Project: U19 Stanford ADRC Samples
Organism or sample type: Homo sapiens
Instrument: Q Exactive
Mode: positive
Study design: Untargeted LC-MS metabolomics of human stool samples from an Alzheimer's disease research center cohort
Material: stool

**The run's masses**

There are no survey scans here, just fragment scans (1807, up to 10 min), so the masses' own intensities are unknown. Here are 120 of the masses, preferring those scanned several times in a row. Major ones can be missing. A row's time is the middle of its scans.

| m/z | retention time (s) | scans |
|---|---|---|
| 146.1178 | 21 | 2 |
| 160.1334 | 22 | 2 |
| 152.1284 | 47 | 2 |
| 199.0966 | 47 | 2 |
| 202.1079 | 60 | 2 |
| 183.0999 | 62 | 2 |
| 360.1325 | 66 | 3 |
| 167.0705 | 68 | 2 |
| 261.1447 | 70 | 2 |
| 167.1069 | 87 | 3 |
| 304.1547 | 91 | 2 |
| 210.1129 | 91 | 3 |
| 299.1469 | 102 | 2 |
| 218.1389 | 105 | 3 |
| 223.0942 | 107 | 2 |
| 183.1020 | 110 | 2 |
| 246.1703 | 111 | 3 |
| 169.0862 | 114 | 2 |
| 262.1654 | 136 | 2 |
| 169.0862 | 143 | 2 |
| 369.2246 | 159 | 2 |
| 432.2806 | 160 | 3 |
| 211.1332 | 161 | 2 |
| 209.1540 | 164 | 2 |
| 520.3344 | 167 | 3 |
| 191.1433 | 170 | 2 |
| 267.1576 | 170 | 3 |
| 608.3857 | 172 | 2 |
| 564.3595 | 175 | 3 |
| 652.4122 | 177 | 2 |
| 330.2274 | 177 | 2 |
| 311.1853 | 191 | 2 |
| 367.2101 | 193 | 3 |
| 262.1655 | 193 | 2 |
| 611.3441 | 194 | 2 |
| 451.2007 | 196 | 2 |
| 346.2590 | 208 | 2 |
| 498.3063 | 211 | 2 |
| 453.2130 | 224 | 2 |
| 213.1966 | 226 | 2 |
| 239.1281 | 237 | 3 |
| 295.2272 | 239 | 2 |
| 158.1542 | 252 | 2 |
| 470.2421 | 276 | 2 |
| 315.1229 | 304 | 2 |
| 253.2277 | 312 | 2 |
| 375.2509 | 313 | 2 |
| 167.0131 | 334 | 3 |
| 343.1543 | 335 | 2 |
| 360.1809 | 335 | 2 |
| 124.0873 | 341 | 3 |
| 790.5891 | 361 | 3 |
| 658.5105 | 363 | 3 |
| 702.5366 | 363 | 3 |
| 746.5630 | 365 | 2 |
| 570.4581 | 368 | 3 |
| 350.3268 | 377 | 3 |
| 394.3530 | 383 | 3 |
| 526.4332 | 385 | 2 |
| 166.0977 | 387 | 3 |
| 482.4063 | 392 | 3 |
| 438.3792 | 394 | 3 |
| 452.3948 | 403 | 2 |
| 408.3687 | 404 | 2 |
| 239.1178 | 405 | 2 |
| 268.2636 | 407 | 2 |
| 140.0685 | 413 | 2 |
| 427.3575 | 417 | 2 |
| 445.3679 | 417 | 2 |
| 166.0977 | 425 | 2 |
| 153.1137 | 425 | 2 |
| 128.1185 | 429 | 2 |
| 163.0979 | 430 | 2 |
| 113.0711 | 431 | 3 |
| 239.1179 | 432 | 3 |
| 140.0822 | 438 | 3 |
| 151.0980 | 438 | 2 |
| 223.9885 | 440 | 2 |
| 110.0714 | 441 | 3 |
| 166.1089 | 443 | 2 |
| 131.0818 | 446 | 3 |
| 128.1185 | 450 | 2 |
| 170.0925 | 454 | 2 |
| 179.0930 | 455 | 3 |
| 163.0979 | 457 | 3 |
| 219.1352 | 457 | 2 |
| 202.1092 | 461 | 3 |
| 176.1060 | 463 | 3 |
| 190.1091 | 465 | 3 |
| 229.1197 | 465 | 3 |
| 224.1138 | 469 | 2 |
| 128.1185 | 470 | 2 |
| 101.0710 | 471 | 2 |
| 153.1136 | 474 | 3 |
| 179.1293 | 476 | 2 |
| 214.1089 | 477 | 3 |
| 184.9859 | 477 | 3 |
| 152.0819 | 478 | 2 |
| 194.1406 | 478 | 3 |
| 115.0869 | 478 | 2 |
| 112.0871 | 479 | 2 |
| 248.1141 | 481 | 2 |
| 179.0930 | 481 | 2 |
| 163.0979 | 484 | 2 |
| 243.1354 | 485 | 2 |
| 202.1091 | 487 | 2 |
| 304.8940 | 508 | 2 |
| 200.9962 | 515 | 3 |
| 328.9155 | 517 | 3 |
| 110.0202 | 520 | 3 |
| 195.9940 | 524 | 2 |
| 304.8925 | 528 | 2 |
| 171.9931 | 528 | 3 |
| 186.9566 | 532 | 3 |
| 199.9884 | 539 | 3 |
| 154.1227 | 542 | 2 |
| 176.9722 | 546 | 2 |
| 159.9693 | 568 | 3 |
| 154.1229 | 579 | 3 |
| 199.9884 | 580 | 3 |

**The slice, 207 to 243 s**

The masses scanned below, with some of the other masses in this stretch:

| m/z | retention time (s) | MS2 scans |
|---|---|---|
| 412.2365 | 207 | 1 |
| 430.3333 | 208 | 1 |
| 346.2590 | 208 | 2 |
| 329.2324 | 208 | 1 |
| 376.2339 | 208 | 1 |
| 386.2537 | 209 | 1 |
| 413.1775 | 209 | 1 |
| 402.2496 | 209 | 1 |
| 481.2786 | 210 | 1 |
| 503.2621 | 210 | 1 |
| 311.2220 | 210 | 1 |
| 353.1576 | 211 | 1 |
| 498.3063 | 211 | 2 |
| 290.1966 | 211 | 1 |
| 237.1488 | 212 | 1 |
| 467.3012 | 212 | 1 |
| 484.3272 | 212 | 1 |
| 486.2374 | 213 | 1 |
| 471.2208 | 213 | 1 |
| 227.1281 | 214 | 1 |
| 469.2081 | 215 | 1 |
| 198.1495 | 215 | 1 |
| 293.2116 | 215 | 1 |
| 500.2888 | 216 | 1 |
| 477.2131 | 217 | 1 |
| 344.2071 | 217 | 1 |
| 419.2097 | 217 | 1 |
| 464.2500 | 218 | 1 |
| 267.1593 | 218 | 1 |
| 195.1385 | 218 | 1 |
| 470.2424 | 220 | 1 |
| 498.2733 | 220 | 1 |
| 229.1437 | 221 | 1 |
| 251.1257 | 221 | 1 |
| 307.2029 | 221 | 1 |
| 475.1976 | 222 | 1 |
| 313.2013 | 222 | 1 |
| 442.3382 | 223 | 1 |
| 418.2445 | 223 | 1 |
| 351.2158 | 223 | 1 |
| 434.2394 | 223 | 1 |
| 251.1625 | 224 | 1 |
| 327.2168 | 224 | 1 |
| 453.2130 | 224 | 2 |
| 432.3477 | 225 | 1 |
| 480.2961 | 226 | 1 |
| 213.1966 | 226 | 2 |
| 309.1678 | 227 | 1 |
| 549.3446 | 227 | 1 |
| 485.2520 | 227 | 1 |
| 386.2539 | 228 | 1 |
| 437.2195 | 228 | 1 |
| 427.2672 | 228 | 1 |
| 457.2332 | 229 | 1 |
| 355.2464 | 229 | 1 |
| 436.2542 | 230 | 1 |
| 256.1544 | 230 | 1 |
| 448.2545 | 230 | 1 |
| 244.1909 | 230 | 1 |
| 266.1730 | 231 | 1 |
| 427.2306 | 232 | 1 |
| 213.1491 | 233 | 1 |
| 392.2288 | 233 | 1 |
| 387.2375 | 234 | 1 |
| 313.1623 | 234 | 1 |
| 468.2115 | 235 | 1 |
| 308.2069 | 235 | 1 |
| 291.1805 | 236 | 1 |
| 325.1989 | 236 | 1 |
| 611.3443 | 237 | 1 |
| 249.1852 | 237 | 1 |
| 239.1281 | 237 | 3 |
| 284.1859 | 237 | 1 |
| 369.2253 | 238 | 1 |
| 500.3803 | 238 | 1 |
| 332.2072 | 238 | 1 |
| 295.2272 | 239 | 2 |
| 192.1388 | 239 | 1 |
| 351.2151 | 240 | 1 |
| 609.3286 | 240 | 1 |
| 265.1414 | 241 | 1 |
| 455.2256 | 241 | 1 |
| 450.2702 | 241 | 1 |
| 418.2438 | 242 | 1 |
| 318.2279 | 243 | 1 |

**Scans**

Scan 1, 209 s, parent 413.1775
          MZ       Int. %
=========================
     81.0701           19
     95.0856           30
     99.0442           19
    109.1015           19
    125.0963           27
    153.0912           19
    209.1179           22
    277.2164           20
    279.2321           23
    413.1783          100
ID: Ion formula probably C18H30NaO9+. Another ion of the same compound would help confirm this.
Peaks:
- 81.0701 = C6H9+
- 95.0856 = C7H11+
- 99.0442 = C5H7O2+
- 109.1015 = C8H13+
- 125.0963 = C8H13O+
- 153.0912 = C9H13O2+
- 209.1179 = C12H17O3+
- 413.1783 = C18H30NaO9+ precursor

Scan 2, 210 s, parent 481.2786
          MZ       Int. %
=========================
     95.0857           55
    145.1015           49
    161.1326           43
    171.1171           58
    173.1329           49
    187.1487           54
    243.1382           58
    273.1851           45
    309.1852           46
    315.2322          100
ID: Ion formula probably C26H41O8+.
Peaks:
- 95.0857 = C7H11+
- 145.1015 = C11H13+
- 161.1326 = C12H17+
- 171.1171 = C13H15+
- 173.1329 = C13H17+
- 187.1487 = C14H19+
- 243.1382 = C16H19O2+
- 273.1851 = C18H25O2+
- 315.2322 = C21H31O2+

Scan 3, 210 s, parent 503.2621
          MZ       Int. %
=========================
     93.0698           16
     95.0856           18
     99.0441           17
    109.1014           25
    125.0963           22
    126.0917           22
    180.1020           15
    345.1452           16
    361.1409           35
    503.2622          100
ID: Ion formula probably C26H40NaO8+. Another ion of the same compound would help confirm this.
Peaks:
- 93.0698 = C7H9+
- 95.0856 = C7H11+
- 99.0441 = C5H7O2+
- 109.1014 = C8H13+
- 125.0963 = C8H13O+
- 503.2622 = C26H40NaO8+ precursor

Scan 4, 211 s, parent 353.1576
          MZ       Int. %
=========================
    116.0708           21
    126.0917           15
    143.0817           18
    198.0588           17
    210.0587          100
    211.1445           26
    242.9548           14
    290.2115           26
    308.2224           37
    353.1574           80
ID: The ion is C16H26NaO7+. Another ion of the same compound would help confirm this.

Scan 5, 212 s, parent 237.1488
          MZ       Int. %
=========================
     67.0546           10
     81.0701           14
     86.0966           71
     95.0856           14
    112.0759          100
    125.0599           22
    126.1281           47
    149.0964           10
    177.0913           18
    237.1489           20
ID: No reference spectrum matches. No confident formula. Small ions: 149.0964 C10H13O+, 126.1281 C8H16N+, 125.0599 C7H9O2+, 95.0856 C7H11+, 86.0966 C5H12N+, 81.0701 C6H9+, 67.0546 C5H7+. Often a marker: 86.0966 (leucine or isoleucine immonium); isomers are possible.

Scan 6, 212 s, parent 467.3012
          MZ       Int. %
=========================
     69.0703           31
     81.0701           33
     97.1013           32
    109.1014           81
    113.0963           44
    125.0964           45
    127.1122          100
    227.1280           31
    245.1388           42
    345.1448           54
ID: Ion formula probably C26H43O7+.
Peaks:
- 69.0703 = C5H9+
- 81.0701 = C6H9+
- 97.1013 = C7H13+
- 109.1014 = C8H13+
- 113.0963 = C7H13O+
- 125.0964 = C8H13O+
- 127.1122 = C8H15O+
- 227.1280 = C12H19O4+
- 245.1388 = C12H21O5+

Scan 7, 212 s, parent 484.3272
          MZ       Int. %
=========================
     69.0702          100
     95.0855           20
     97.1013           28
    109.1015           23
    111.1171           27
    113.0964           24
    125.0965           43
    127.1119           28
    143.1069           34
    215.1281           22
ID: Ion formula probably C26H46NO7+.
Peaks:
- 69.0702 = C5H9+
- 95.0855 = C7H11+
- 97.1013 = C7H13+
- 109.1015 = C8H13+
- 111.1171 = C8H15+
- 113.0964 = C7H13O+
- 125.0965 = C8H13O+
- 127.1119 = C8H15O+
- 143.1069 = C8H15O2+
- 215.1281 = C11H19O4+

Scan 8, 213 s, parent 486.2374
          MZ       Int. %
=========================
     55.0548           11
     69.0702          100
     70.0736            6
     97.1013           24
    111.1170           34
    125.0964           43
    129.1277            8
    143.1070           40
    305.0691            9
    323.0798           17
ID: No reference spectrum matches. Formula candidates: C22H37N3O7P+ 0.16. Small ions: 143.1070 C8H15O2+, 129.1277 C8H17O+, 125.0964 C8H13O+, 111.1170 C8H15+, 97.1013 C7H13+, 69.0702 C5H9+, 55.0548 C4H7+.

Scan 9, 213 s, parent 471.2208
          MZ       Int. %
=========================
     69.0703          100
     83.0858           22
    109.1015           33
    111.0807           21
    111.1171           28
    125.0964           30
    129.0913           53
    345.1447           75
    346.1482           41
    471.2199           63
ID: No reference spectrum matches. No confident formula. Small ions: 129.0913 C7H13O2+, 125.0964 C8H13O+, 111.1171 C8H15+, 111.0807 C7H11O+, 109.1015 C8H13+, 83.0858 C6H11+, 69.0703 C5H9+.

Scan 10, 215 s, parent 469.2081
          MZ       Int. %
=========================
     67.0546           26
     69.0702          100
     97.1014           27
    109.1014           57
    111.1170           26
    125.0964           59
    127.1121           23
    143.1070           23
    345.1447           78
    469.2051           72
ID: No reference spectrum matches. Formula candidates: C24H29N4O6+ 0.19. Small ions: 143.1070 C8H15O2+, 127.1121 C8H15O+, 125.0964 C8H13O+, 111.1170 C8H15+, 109.1014 C8H13+, 97.1014 C7H13+, 69.0702 C5H9+, 67.0546 C5H7+.

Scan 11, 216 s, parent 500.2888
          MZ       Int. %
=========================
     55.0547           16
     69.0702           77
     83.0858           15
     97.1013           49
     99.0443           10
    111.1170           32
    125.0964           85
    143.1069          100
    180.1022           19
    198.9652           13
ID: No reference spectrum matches. No confident formula. Small ions: 143.1069 C8H15O2+, 125.0964 C8H13O+, 111.1170 C8H15+, 99.0443 C5H7O2+, 97.1013 C7H13+, 83.0858 C6H11+, 69.0702 C5H9+, 55.0547 C4H7+.

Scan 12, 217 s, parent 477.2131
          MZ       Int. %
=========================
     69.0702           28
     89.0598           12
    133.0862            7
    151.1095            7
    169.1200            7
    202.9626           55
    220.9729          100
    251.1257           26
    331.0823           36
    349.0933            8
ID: Ion C20H38NaO9S+, likely [M+Na]+ of C20H38O9S; structure open.
Peaks:
- 69.0702 = C5H9+
- 89.0598 = C4H9O2+
- 133.0862 = C6H13O3+
- 151.1095 = C8H16NaO+
- 169.1200 = C8H18NaO2+
- 202.9626 = C4H4NaO6S+
- 220.9729 = C4H6NaO7S+
- 251.1257 = C12H20NaO4+
- 331.0823 = C12H20NaO7S+
- 349.0933 = C12H22NaO8S+

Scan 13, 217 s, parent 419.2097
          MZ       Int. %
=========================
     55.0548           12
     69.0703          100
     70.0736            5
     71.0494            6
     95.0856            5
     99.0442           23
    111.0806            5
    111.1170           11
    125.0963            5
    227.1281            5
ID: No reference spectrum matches. No confident formula. Small ions: 125.0963 C8H13O+, 111.1170 C8H15+, 111.0806 C7H11O+, 99.0442 C5H7O2+, 95.0856 C7H11+, 71.0494 C4H7O+, 69.0703 C5H9+, 55.0548 C4H7+.

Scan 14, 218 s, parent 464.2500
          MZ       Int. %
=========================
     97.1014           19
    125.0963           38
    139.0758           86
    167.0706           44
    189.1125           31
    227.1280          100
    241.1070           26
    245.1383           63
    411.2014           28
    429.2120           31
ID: Ion formula probably C21H38NO10+.
Peaks:
- 97.1014 = C7H13+
- 125.0963 = C8H13O+
- 139.0758 = C8H11O2+
- 167.0706 = C9H11O3+
- 189.1125 = C9H17O4+
- 227.1280 = C12H19O4+
- 241.1070 = C12H17O5+
- 245.1383 = C12H21O5+
- 411.2014 = C21H31O8+
- 429.2120 = C21H33O9+

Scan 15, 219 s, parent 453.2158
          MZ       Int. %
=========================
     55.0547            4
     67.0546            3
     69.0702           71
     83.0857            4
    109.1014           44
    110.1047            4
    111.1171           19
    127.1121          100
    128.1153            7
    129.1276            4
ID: Ion formula probably C20H37O9S+. Another ion of the same compound would help confirm this.
Peaks:
- 69.0702 = C5H9+
- 83.0857 = C6H11+
- 109.1014 = C8H13+
- 111.1171 = C8H15+
- 127.1121 = C8H15O+
- 129.1276 = C8H17O+

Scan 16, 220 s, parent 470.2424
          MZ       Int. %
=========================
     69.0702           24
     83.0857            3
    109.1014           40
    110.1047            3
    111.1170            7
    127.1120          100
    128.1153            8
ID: Ion formula probably C20H40NO9S+. Another ion of the same compound would help confirm this.
Peaks:
- 69.0702 = C5H9+
- 109.1014 = C8H13+
- 111.1170 = C8H15+
- 127.1120 = C8H15O+

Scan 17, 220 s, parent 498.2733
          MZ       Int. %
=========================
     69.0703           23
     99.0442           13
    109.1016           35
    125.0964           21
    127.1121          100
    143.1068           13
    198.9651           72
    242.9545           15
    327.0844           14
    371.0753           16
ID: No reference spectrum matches. No confident formula. Small ions: 143.1068 C8H15O2+, 127.1121 C8H15O+, 125.0964 C8H13O+, 109.1016 C8H13+, 99.0442 C5H7O2+, 69.0703 C5H9+.

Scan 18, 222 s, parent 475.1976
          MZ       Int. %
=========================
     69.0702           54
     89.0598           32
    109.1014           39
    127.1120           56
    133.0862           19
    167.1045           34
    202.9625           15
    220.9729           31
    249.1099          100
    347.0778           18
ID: Ion formula probably C20H36NaO9S+.
Peaks:
- 69.0702 = C5H9+
- 89.0598 = C4H9O2+
- 109.1014 = C8H13+
- 127.1120 = C8H15O+
- 133.0862 = C6H13O3+
- 167.1045 = C8H16NaO2+
- 202.9625 = C4H4NaO6S+
- 220.9729 = C4H6NaO7S+
- 249.1099 = C12H18NaO4+
- 347.0778 = C12H20NaO8S+

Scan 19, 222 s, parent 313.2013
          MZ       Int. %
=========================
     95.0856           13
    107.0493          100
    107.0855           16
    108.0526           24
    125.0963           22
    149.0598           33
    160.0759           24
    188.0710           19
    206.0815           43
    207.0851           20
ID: Ion formula probably C17H29O5+.
Peaks:
- 95.0856 = C7H11+
- 107.0493 = C7H7O+
- 107.0855 = C8H11+
- 125.0963 = C8H13O+
- 149.0598 = C9H9O2+

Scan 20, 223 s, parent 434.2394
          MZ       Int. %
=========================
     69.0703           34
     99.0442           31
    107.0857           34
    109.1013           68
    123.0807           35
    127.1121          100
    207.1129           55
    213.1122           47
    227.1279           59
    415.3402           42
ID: The ion is C20H36NO9+. This scan alone may not settle the call.
Peaks:
- 69.0703 = C5H9+
- 99.0442 = C5H7O2+
- 107.0857 = C8H11+
- 109.1013 = C8H13+
- 123.0807 = C8H11O+
- 127.1121 = C8H15O+
- 213.1122 = C11H17O4+
- 227.1279 = C12H19O4+

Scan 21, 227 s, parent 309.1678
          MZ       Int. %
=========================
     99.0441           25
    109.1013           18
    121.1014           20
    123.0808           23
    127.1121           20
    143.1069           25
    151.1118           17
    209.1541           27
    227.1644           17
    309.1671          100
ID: Ion C15H26NaO5+, likely [M+Na]+ of C15H26O5; structure open.
Peaks:
- 99.0441 = C5H7O2+
- 109.1013 = C8H13+
- 121.1014 = C9H13+
- 123.0808 = C8H11O+
- 127.1121 = C8H15O+
- 143.1069 = C8H15O2+
- 151.1118 = C10H15O+
- 209.1541 = C13H21O2+
- 227.1644 = C13H23O3+
- 309.1671 = C15H26NaO5+ precursor

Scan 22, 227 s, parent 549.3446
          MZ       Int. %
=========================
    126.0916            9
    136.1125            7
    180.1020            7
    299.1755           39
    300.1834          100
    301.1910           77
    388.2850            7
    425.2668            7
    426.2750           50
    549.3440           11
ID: Ion C32H45N4O4+, likely [M+H]+ of C32H44N4O4; structure open. This scan alone may not settle the call.
Peaks:
- 126.0916 = C7H12NO+
- 136.1125 = C9H14N+
- 180.1020 = C10H14NO2+
- 299.1755 = C18H23N2O2+
- 300.1834 = C18H24N2O2+•
- 301.1910 = C18H25N2O2+
- 388.2850 = C24H38NO3+
- 426.2750 = C25H36N3O3+
- 549.3440 = C32H45N4O4+ precursor

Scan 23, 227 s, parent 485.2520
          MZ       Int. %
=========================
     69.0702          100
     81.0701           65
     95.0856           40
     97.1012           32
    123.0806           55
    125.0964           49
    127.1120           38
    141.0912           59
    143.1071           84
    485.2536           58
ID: Ion C26H38NaO7+, likely [M+Na]+ of C26H38O7; structure open. Another ion of the same compound would help confirm this.
Peaks:
- 69.0702 = C5H9+
- 81.0701 = C6H9+
- 95.0856 = C7H11+
- 97.1012 = C7H13+
- 123.0806 = C8H11O+
- 125.0964 = C8H13O+
- 127.1120 = C8H15O+
- 141.0912 = C8H13O2+
- 143.1071 = C8H15O2+
- 485.2536 = C26H38NaO7+ precursor

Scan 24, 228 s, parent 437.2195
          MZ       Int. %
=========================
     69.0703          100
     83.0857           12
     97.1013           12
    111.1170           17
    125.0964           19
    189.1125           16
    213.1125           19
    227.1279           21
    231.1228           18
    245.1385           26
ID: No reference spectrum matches. Formula candidates: C24H29N4O4+ 0.26; C23H33O8+ 0.14. Small ions: 125.0964 C8H13O+, 111.1170 C8H15+, 97.1013 C7H13+, 83.0857 C6H11+, 69.0703 C5H9+.

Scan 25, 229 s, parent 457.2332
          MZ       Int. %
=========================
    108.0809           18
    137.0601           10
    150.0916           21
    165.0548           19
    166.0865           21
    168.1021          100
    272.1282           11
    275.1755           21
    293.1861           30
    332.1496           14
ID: Ion formula probably C25H33N2O6+. This scan alone may not settle the call.
Peaks:
- 108.0809 = C7H10N+
- 137.0601 = C8H9O2+
- 150.0916 = C9H12NO+
- 165.0548 = C9H9O3+
- 166.0865 = C9H12NO2+
- 168.1021 = C9H14NO2+
- 272.1282 = C16H18NO3+
- 275.1755 = C16H23N2O2+
- 293.1861 = C16H25N2O3+
- 332.1496 = C18H22NO5+

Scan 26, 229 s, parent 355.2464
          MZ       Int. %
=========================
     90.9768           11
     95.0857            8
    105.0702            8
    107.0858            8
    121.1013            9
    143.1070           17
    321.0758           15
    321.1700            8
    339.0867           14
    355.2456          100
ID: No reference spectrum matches. No confident formula. Small ions: 143.1070 C8H15O2+, 121.1013 C9H13+, 107.0858 C8H11+, 105.0702 C8H9+, 95.0857 C7H11+.

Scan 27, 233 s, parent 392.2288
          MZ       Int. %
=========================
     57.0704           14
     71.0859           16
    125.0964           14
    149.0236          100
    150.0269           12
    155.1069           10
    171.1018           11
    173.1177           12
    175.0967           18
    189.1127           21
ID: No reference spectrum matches. No confident formula. Small ions: 173.1177 C9H17O3+, 171.1018 C9H15O3+, 155.1069 C9H15O2+, 125.0964 C8H13O+, 71.0859 C5H11+, 57.0704 C4H9+.

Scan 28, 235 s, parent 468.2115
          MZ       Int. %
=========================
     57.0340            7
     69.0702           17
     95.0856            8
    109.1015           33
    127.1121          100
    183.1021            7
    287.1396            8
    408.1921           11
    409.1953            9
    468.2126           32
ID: Ion formula probably C25H30N3O6+. This scan alone may not settle the call.
Peaks:
- 57.0340 = C3H5O+
- 69.0702 = C5H9+
- 95.0856 = C7H11+
- 109.1015 = C8H13+
- 127.1121 = C8H15O+
- 183.1021 = C10H15O3+
- 287.1396 = C16H19N2O3+
- 408.1921 = C23H26N3O4+
- 468.2126 = C25H30N3O6+ precursor

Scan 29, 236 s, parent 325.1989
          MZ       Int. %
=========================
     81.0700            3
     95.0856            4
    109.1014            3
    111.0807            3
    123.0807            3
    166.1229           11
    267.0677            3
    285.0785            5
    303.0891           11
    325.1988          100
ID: Ion C16H30NaO5+, likely [M+Na]+ of C16H30O5; structure open. Another ion of the same compound would help confirm this.
Peaks:
- 81.0700 = C6H9+
- 95.0856 = C7H11+
- 109.1014 = C8H13+
- 111.0807 = C7H11O+
- 123.0807 = C8H11O+
- 325.1988 = C16H30NaO5+ precursor

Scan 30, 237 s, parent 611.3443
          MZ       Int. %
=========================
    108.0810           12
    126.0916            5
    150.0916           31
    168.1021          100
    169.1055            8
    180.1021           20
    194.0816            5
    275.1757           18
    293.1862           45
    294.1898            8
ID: Ion formula probably C33H47N4O7+.
Peaks:
- 108.0810 = C7H10N+
- 126.0916 = C7H12NO+
- 150.0916 = C9H12NO+
- 168.1021 = C9H14NO2+
- 180.1021 = C10H14NO2+
- 194.0816 = C10H12NO3+
- 275.1757 = C16H23N2O2+
- 293.1862 = C16H25N2O3+

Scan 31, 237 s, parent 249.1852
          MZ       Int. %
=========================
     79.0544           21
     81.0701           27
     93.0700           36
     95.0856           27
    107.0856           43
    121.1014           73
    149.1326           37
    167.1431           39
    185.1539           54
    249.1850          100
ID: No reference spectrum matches. Formula candidates: C16H25O2+ 0.70. Assuming C16H25O2+: fragment formulas: 185.1539 C11H21O2+, 167.1431 C11H19O+, 149.1326 C11H17+, 121.1014 C9H13+, 107.0856 C8H11+, 95.0856 C7H11+, 93.0700 C7H9+, 81.0701 C6H9+, 79.0544 C6H7+.

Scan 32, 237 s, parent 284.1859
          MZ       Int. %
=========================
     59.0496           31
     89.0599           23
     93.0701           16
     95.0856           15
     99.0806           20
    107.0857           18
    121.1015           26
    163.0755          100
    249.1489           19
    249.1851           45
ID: Ion C15H26NO4+, likely [M+NH4]+ of C15H22O4; structure open.
Peaks:
- 59.0496 = C3H7O+
- 93.0701 = C7H9+
- 95.0856 = C7H11+
- 99.0806 = C6H11O+
- 107.0857 = C8H11+
- 121.1015 = C9H13+
- 249.1489 = C15H21O3+

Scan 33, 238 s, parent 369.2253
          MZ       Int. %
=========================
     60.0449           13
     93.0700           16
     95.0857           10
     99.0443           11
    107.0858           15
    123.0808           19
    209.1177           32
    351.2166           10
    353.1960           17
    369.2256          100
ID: Ion formula probably C18H34NaO6+. Another ion of the same compound would help confirm this.
Peaks:
- 93.0700 = C7H9+
- 95.0857 = C7H11+
- 99.0443 = C5H7O2+
- 107.0858 = C8H11+
- 123.0808 = C8H11O+
- 369.2256 = C18H34NaO6+ precursor

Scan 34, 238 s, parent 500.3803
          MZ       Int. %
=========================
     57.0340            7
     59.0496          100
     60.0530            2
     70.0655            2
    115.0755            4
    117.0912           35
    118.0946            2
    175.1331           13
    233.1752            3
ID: [M+NH4]+ of C24H50O9, probably PPG (8), CC(O)COC(C)COC(C)COC(C)COC(C)COC(C)COC(C)COC(C)CO.
Structure candidates for C24H50O9 [M+NH4]+, most likely first:
- PPG (8), CC(O)COC(C)COC(C)COC(C)COC(C)COC(C)COC(C)COC(C)CO, p=72%
- CC(O)COC(C)COC(C)COC(C)COCC(C)OCC(C)OCC(C)OCC(C)O, p=6%
- none of these, p=22%
Peaks:
- 57.0340 = C3H5O+
- 59.0496 = C3H7O+
- 117.0912 = C6H13O2+
- 175.1331 = C9H19O3+

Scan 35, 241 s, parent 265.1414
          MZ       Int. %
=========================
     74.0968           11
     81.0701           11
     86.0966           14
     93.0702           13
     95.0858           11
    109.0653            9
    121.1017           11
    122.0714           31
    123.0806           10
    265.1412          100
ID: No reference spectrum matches. Formula candidates: C11H17N6O2+ 0.17. Small ions: 123.0806 C8H11O+, 122.0714 C6H8N3+, 121.1017 C9H13+, 109.0653 C7H9O+, 95.0858 C7H11+, 93.0702 C7H9+, 86.0966 C5H12N+, 81.0701 C6H9+, 74.0968 C4H12N+. Often a marker: 86.0966 (leucine or isoleucine immonium); isomers are possible.

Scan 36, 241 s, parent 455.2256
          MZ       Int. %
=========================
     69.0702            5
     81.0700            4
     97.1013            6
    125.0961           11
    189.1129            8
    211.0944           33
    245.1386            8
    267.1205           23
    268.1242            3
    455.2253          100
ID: Ion formula probably C21H36NaO9+.
Peaks:
- 69.0702 = C5H9+
- 81.0700 = C6H9+
- 97.1013 = C7H13+
- 125.0961 = C8H13O+
- 189.1129 = C9H17O4+
- 211.0944 = C9H16NaO4+
- 245.1386 = C12H21O5+
- 267.1205 = C12H20NaO5+
- 455.2253 = C21H36NaO9+ precursor

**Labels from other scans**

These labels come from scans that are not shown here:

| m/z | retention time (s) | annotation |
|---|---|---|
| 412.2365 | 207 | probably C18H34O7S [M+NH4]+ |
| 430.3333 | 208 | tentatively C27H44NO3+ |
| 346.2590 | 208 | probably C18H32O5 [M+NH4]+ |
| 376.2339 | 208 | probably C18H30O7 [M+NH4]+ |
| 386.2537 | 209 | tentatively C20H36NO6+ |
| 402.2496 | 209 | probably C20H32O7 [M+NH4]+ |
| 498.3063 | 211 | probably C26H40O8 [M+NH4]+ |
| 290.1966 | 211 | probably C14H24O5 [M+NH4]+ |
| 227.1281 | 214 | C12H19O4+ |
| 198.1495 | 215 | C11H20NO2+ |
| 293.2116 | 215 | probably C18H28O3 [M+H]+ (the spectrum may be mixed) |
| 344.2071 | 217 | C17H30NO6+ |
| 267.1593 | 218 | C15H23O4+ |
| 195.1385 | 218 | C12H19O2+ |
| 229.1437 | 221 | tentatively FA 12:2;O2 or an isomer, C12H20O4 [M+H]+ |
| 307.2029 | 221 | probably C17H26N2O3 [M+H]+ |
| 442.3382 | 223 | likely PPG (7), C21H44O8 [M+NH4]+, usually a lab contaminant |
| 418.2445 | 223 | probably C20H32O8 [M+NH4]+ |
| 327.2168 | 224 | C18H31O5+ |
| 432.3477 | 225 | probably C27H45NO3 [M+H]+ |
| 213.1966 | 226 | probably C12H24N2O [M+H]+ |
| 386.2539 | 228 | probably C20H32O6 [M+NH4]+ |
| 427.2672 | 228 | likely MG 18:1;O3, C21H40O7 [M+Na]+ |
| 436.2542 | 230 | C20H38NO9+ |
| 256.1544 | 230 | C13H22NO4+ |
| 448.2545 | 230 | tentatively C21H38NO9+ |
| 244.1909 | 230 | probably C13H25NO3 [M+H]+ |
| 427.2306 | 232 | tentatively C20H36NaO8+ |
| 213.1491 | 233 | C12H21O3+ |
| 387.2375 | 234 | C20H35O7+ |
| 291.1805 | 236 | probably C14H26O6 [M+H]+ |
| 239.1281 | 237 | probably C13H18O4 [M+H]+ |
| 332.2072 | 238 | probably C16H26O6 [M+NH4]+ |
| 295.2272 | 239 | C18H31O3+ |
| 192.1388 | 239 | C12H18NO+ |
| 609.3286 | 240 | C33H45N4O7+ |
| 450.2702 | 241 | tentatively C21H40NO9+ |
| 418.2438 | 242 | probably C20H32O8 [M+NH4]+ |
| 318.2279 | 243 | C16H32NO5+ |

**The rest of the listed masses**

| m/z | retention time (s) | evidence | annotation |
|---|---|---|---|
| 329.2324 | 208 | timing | probably [M+H]+ of the molecule that gives 346.2590 (C18H32O5) |
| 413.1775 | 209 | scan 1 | tentatively C18H30NaO9+ |
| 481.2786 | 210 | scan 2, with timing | probably [M+H]+ of the molecule that gives 498.3063 (C26H40O8) |
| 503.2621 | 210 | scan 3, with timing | probably [M+Na]+ of the molecule that gives 498.3063 (C26H40O8) |
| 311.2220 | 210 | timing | probably [M+H-H2O]+ of the molecule that gives 346.2590 (C18H32O5) |
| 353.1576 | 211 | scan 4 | probably C16H26NaO7+ |
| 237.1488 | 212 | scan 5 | unknown |
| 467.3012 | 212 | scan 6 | tentatively C26H43O7+ |
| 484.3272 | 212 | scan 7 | tentatively C26H46NO7+ |
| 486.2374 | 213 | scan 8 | unknown |
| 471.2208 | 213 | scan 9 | unknown |
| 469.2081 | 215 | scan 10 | unknown |
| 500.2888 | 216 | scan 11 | unknown |
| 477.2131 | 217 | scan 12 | probably C20H38O9S [M+Na]+ |
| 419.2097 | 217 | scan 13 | unknown |
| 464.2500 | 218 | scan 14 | tentatively C21H38NO10+ |
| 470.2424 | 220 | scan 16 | tentatively C20H40NO9S+ |
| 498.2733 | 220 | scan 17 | unknown |
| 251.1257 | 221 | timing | probably [M+Na]+ of the molecule that gives 229.1437 (tentatively FA 12:2;O2 or an isomer) |
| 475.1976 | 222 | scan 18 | tentatively C20H36NaO9S+ |
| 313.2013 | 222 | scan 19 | tentatively C17H29O5+ |
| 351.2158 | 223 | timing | probably [M+H-H2O]+ of the molecule that gives 386.2539 (C20H32O6) |
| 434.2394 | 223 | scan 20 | probably C20H36NO9+ |
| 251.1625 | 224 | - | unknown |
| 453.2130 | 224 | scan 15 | tentatively C20H37O9S+ |
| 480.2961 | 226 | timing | probably [M+NH4]+ of the molecule that gives 485.2520 (C26H38O7) |
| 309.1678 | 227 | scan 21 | probably C15H26O5 [M+Na]+ |
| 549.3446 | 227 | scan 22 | probably C32H44N4O4 [M+H]+ |
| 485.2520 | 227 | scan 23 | probably C26H38O7 [M+Na]+ |
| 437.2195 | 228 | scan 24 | unknown |
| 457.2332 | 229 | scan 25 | tentatively C25H33N2O6+ |
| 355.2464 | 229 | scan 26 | unknown |
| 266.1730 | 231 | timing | probably [M+Na]+ of the molecule that gives 244.1909 (C13H25NO3) |
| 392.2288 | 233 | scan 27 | unknown |
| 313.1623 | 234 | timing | probably [M+Na]+ of the molecule that gives 291.1805 (C14H26O6) |
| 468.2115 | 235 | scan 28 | tentatively C25H30N3O6+ |
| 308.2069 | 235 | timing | probably [M+NH4]+ of the molecule that gives 291.1805 (C14H26O6) |
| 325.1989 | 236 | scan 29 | probably C16H30O5 [M+Na]+ |
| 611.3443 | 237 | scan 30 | tentatively C33H47N4O7+ |
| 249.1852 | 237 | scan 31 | unknown |
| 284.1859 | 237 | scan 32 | probably C15H22O4 [M+NH4]+ |
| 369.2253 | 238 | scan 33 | tentatively C18H34NaO6+ |
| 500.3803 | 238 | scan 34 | likely PPG (8), C24H50O9 [M+NH4]+, usually a lab contaminant |
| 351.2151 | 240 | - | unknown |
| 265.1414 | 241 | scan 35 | unknown |
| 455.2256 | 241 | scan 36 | tentatively C21H36NaO9+ |

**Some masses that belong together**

- At 208 s, 3 masses probably come from one molecule, C18H32O5: 346.2590 [M+NH4]+, 329.2324 [M+H]+ and 311.2220 [M+H-H2O]+.
- At 211 s, 3 masses probably come from one molecule, C26H40O8: 498.3063 [M+NH4]+, 481.2786 [M+H]+ and 503.2621 [M+Na]+.
- At 221 s, 2 masses probably come from one molecule, tentatively FA 12:2;O2 or an isomer (C12H20O4): 229.1437 [M+H]+ and 251.1257 [M+Na]+.
- At 227 s, 2 masses probably come from one molecule, C26H38O7: 485.2520 [M+Na]+ and 480.2961 [M+NH4]+.
- At 228 s, 2 masses probably come from one molecule, C20H32O6: 386.2539 [M+NH4]+ and 351.2158 [M+H-H2O]+.
- At 230 s, 2 masses probably come from one molecule, C13H25NO3: 244.1909 [M+H]+ and 266.1730 [M+Na]+.
- At 236 s, 3 masses probably come from one molecule, C14H26O6: 291.1805 [M+H]+, 313.1623 [M+Na]+ and 308.2069 [M+NH4]+.